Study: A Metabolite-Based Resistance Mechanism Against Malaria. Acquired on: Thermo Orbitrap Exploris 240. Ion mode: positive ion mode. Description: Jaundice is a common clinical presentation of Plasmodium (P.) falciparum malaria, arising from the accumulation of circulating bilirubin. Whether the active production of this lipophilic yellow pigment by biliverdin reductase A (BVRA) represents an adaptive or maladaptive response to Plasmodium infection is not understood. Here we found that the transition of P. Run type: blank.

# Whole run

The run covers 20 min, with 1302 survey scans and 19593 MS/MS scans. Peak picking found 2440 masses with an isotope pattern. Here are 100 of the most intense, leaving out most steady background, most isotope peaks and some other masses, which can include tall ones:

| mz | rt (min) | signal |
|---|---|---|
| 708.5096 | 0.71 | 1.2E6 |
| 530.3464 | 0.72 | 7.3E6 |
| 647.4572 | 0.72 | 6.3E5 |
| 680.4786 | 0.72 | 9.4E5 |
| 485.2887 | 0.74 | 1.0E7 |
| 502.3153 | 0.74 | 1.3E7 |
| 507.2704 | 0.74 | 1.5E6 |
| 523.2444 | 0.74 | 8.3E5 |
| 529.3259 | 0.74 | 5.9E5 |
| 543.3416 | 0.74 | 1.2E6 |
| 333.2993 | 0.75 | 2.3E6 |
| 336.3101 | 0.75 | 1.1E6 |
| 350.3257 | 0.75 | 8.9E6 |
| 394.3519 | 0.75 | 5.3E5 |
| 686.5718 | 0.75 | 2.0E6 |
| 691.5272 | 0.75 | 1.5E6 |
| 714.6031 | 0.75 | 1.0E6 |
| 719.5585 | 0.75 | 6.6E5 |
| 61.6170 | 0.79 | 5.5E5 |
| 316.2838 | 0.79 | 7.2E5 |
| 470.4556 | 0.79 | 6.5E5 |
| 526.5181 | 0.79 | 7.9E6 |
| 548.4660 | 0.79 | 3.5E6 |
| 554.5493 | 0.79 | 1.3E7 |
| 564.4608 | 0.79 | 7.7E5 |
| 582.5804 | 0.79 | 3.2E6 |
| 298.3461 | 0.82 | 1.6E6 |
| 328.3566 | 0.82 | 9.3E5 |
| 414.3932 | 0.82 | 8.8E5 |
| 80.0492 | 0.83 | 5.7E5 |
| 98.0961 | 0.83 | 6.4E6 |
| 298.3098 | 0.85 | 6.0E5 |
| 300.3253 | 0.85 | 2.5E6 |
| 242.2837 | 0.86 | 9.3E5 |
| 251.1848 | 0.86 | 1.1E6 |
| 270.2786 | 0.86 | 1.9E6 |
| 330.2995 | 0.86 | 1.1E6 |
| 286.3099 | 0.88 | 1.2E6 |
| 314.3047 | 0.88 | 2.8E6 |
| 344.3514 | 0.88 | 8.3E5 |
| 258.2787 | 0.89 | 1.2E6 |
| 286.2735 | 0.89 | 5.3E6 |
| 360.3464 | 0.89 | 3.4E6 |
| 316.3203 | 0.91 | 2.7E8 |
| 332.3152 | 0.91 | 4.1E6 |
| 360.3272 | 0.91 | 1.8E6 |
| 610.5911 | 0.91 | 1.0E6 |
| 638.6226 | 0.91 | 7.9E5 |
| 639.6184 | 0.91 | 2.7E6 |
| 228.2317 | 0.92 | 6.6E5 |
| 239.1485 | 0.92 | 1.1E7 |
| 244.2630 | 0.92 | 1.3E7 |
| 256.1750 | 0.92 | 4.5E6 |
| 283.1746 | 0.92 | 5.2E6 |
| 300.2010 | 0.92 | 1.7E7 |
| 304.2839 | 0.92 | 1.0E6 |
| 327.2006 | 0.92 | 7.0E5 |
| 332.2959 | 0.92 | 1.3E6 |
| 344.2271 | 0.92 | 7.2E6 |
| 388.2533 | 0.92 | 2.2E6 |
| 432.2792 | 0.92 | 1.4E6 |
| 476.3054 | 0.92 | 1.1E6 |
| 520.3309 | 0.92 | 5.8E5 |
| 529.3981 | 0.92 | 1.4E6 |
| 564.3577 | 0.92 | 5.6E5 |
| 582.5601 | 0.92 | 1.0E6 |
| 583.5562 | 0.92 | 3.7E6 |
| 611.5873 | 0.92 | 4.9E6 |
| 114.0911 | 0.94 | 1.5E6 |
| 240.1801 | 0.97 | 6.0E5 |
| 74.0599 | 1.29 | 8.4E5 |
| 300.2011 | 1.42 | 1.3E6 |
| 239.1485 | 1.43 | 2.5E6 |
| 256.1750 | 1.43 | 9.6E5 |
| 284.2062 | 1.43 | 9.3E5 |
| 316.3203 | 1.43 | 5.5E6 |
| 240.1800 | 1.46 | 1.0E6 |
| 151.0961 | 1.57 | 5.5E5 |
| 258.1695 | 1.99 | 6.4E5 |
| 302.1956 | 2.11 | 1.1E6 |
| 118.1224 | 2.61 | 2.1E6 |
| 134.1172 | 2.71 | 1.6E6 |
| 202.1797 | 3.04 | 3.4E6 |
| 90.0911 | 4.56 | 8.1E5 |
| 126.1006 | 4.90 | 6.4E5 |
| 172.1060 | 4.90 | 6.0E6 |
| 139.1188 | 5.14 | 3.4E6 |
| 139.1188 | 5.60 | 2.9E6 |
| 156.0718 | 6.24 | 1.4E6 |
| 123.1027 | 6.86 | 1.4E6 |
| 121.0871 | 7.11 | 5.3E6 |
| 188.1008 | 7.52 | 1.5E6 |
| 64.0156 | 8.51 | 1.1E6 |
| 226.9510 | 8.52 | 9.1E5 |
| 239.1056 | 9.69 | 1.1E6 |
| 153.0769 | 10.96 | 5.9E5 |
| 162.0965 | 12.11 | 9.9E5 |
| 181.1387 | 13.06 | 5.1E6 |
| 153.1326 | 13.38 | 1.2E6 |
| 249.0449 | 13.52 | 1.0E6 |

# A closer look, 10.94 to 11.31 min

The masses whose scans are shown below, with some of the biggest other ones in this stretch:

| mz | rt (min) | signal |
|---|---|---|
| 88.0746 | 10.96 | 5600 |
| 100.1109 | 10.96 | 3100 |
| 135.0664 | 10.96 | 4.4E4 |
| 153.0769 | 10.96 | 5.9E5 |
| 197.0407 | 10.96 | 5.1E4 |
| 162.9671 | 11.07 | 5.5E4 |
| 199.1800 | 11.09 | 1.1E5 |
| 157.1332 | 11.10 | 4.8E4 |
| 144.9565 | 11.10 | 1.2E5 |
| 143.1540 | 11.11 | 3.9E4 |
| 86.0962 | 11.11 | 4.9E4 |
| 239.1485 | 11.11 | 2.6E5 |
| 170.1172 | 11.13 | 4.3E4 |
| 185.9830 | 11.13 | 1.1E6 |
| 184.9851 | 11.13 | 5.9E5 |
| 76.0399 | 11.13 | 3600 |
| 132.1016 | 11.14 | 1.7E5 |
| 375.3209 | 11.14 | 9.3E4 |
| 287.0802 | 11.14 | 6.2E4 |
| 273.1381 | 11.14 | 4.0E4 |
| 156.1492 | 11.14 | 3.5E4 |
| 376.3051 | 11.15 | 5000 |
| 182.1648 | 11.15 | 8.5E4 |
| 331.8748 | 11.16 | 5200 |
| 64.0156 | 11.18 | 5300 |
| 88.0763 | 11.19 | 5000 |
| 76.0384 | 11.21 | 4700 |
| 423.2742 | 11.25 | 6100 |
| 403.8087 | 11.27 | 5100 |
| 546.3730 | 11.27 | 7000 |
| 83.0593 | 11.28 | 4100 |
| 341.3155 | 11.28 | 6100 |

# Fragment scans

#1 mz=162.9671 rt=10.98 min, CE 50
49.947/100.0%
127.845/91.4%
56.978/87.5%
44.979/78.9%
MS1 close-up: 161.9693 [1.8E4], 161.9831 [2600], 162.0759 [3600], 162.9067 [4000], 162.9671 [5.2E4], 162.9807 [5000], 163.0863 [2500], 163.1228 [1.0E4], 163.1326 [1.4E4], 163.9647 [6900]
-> Reads as inorganic or metal-containing ion.

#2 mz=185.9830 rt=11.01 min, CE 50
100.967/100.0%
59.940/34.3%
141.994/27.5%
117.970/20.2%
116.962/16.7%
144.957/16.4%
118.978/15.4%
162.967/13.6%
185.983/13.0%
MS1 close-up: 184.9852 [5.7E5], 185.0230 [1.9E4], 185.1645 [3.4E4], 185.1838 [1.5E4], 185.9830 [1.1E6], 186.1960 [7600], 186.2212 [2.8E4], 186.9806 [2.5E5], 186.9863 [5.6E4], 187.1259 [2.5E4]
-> Reads as inorganic or metal-containing ion.

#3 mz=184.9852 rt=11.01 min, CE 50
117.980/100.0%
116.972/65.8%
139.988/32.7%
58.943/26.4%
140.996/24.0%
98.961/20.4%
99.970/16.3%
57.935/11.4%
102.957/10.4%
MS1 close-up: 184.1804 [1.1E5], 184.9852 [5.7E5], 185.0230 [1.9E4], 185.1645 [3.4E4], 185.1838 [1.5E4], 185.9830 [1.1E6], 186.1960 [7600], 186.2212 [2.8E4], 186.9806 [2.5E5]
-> Reads as inorganic or metal-containing ion.

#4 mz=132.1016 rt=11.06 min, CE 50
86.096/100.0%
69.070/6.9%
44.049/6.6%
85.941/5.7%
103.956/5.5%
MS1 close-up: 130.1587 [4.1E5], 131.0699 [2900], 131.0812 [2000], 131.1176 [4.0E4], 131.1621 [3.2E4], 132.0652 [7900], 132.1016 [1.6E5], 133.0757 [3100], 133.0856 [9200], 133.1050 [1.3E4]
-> Ion C6H14NO2+, likely [M+H]+ of C6H13NO2; structure open. Class: Carboxylic acids and derivatives.
Possible structures for C6H13NO2 [M+H]+ (probability):
Leucine, CC(C)CC(N)C(=O)O (26%)
none of these (74%)
Annotated peaks:
m/z 44.049 C2H6N+ (loss of C4H8O2)
m/z 69.070 C5H9+ (loss of CH5NO2)
m/z 86.096 C5H12N+ (loss of CH2O2)

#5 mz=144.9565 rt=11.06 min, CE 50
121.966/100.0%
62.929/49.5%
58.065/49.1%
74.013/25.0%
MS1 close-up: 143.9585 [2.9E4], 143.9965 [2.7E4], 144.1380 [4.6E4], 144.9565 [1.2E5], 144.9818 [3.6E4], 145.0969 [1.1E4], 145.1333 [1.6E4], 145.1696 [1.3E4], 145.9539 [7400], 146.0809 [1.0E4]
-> Reads as inorganic or metal-containing ion. A better scan would help confirm this.

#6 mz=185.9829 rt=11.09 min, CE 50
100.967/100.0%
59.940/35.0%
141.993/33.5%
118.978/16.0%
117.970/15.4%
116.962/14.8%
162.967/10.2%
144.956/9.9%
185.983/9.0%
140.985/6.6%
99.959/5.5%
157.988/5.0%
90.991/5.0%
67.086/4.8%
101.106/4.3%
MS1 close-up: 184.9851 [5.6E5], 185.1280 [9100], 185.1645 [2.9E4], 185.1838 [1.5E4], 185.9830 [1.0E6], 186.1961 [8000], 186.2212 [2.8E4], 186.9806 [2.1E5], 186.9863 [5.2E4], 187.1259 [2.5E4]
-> Reads as inorganic or metal-containing ion.

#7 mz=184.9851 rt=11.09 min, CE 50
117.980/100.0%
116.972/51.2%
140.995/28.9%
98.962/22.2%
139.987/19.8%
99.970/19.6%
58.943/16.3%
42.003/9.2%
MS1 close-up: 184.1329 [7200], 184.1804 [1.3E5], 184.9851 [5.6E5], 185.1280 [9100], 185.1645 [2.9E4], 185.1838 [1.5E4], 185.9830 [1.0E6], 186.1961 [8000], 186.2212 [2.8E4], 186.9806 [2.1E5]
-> Reads as inorganic or metal-containing ion.

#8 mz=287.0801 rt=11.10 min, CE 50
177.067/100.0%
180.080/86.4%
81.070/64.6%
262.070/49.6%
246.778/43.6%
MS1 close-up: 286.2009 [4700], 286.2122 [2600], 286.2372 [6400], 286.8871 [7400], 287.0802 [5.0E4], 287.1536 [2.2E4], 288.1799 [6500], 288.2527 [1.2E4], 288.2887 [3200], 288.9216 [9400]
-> Ion C9H21O6P2+, likely [M+H]+ of C9H20O6P2; structure open. Some main peaks are unassigned, so the spectrum may be mixed.

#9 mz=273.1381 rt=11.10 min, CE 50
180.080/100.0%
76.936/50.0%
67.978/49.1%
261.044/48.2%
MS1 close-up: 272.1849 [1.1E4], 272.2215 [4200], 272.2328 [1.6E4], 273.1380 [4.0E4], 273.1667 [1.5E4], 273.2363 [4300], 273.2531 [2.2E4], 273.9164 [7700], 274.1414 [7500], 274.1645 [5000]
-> Ion formula probably C19H17N2+. A better scan would help confirm this. Some main peaks are unassigned, so the spectrum may be mixed. The spectrum may be mixed.

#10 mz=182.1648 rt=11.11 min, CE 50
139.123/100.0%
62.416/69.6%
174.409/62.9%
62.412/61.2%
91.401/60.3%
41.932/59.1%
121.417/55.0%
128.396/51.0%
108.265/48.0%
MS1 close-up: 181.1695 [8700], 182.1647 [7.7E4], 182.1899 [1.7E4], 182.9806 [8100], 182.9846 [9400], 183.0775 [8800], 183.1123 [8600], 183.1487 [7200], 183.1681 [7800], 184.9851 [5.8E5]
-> The ion is C10H20N3+. A better scan would help confirm this. Some main peaks are unassigned, so the spectrum may be mixed.

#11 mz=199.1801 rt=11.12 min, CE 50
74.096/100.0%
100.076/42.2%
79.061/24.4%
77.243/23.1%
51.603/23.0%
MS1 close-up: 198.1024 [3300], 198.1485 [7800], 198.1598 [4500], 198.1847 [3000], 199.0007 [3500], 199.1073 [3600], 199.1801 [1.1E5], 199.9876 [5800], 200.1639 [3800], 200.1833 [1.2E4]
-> Ion C11H23N2O+, likely [M+H]+ of C11H22N2O; structure open. Class: Organic carbonic acids and derivatives.
Possible structures for C11H22N2O [M+H]+ (probability):
3-cyclohexyl-1,1-diethylurea, CCN(CC)C(=O)NC1CCCCC1 (29%)
none of these (71%)
Annotated peaks:
m/z 74.096 C4H12N+
m/z 100.076 C5H10NO+ (loss of C6H13N)

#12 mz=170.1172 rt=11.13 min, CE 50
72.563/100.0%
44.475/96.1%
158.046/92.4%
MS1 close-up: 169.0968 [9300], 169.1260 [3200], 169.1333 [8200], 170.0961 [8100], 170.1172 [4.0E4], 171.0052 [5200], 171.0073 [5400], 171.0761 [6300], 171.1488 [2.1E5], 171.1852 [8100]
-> The ion is C9H16NO2+. A better scan would help confirm this. Some main peaks are unassigned, so the spectrum may be mixed.

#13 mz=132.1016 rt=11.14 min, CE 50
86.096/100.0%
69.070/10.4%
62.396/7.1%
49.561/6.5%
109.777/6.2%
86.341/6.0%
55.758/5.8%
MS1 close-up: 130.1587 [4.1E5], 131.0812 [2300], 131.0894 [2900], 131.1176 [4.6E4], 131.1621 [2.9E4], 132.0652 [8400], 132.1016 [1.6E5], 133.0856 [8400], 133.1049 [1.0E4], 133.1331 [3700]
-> [M+H]+ of C6H13NO2; a weak lead is Isoleucine, CCC(C)C(N)C(=O)O or something close to it.
Possible structures for C6H13NO2 [M+H]+ (probability):
Isoleucine, CCC(C)C(N)C(=O)O (26%)
Leucine, CC(C)CC(N)C(=O)O (9%)
Norleucine, CCCCC(N)C(=O)O (3%)
none of these (62%)
Annotated peaks:
m/z 69.070 C5H9+ (loss of CH5NO2)
m/z 86.096 C5H12N+ (loss of CH2O2)

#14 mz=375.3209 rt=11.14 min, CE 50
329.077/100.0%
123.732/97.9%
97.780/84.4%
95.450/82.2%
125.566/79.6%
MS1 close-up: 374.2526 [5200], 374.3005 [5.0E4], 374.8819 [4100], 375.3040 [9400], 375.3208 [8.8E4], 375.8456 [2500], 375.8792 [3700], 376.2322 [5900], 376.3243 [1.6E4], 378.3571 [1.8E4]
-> The ion is C20H43N2O4+. A better scan would help confirm this. Some main peaks are unassigned, so the spectrum may be mixed.

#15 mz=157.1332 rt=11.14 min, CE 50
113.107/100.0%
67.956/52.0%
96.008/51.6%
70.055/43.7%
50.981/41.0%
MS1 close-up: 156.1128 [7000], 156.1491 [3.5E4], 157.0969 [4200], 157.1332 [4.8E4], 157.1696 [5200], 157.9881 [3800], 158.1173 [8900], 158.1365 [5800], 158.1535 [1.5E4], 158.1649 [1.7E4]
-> Ion formula probably C8H17N2O+. Some main peaks are unassigned, so the spectrum may be mixed.

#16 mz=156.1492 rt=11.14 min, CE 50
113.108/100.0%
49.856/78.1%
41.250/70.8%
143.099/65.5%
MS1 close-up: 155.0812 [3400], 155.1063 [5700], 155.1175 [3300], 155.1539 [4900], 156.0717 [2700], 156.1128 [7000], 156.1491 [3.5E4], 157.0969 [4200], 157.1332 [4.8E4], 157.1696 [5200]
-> Ion C8H18N3+, likely [M+H]+ of C8H17N3; structure open. Some main peaks are unassigned, so the spectrum may be mixed.

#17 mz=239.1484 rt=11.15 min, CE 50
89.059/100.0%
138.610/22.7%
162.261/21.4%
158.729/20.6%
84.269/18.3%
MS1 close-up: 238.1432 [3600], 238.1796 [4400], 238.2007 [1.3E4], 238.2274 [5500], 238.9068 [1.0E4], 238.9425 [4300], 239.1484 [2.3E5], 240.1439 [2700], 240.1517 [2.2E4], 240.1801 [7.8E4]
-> The ion is C10H23O6+. A better scan would help confirm this.
Possible structures for C10H22O6 [M+H]+ (probability):
pentaethylene glycol, OCCOCCOCCOCCOCCO (27%)
none of these (73%)
Annotated peaks:
m/z 89.059 C4H9O2+

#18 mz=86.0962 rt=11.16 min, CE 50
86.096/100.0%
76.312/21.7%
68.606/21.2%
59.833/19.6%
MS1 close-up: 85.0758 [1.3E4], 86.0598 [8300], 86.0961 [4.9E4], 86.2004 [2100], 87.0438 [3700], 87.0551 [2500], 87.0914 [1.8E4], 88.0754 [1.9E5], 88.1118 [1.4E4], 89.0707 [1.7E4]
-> The ion is C5H12N+. A better scan would help confirm this.

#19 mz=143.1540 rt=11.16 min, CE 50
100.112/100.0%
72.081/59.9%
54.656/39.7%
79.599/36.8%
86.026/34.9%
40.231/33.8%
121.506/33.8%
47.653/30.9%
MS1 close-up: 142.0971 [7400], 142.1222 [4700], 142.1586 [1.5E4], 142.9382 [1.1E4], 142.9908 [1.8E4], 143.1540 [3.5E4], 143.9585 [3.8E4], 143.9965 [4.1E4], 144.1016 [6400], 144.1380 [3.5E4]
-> The ion is C8H19N2+. Some main peaks are unassigned, so the spectrum may be mixed. The spectrum may be mixed.

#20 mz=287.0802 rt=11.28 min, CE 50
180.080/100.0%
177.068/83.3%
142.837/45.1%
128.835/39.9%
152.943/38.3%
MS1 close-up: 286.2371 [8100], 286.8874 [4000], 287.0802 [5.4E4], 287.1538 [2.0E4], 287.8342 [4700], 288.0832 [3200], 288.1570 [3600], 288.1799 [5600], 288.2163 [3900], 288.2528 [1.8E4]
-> Ion formula probably C9H21O6P2+. A better scan would help confirm this. Some main peaks are unassigned, so the spectrum may be mixed.

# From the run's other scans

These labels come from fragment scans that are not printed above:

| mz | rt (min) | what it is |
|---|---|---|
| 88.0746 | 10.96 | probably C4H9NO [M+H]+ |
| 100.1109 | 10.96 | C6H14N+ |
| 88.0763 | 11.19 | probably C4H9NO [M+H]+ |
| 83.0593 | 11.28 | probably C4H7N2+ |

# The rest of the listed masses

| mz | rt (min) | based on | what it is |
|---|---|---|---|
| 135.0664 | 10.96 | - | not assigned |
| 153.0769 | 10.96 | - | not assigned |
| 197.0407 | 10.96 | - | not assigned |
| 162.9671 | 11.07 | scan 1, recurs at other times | probably an inorganic or metal-containing ion (perhaps background, or a peak's tail) |
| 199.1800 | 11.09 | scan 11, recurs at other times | probably C11H22N2O [M+H]+ (perhaps background, or a peak's tail) |
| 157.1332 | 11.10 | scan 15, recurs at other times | tentatively C8H17N2O+ (the spectrum may be mixed) (perhaps background, or a peak's tail) |
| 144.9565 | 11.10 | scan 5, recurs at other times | probably an inorganic or metal-containing ion (perhaps background, or a peak's tail) |
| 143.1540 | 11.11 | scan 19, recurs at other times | probably C8H19N2+ (the spectrum may be mixed) (perhaps background, or a peak's tail) |
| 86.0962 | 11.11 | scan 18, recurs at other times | probably C5H12N+ (perhaps background, or a peak's tail) |
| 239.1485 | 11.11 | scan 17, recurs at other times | probably C10H23O6+ (perhaps background, or a peak's tail) |
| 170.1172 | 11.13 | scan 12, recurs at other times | probably C9H16NO2+ (the spectrum may be mixed) (perhaps background, or a peak's tail) |
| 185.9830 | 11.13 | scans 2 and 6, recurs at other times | probably an inorganic or metal-containing ion (perhaps background, or a peak's tail) |
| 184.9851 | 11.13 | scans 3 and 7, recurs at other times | probably an inorganic or metal-containing ion (perhaps background, or a peak's tail) |
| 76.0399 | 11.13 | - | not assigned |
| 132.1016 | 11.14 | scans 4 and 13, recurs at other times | tentatively Isoleucine or an isomer, C6H13NO2 [M+H]+ (perhaps background, or a peak's tail) |
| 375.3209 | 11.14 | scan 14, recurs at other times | probably C20H43N2O4+ (the spectrum may be mixed) (perhaps background, or a peak's tail) |
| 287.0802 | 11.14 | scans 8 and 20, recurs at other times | probably C9H20O6P2 [M+H]+ (the spectrum may be mixed) (perhaps background, or a peak's tail) |
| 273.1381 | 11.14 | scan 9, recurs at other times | tentatively C19H17N2+ (the spectrum may be mixed) (perhaps background, or a peak's tail) |
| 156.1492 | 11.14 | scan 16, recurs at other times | probably C8H17N3 [M+H]+ (the spectrum may be mixed) (perhaps background, or a peak's tail) |
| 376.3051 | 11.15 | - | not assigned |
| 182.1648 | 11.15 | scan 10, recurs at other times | probably C10H20N3+ (the spectrum may be mixed) (perhaps background, or a peak's tail) |
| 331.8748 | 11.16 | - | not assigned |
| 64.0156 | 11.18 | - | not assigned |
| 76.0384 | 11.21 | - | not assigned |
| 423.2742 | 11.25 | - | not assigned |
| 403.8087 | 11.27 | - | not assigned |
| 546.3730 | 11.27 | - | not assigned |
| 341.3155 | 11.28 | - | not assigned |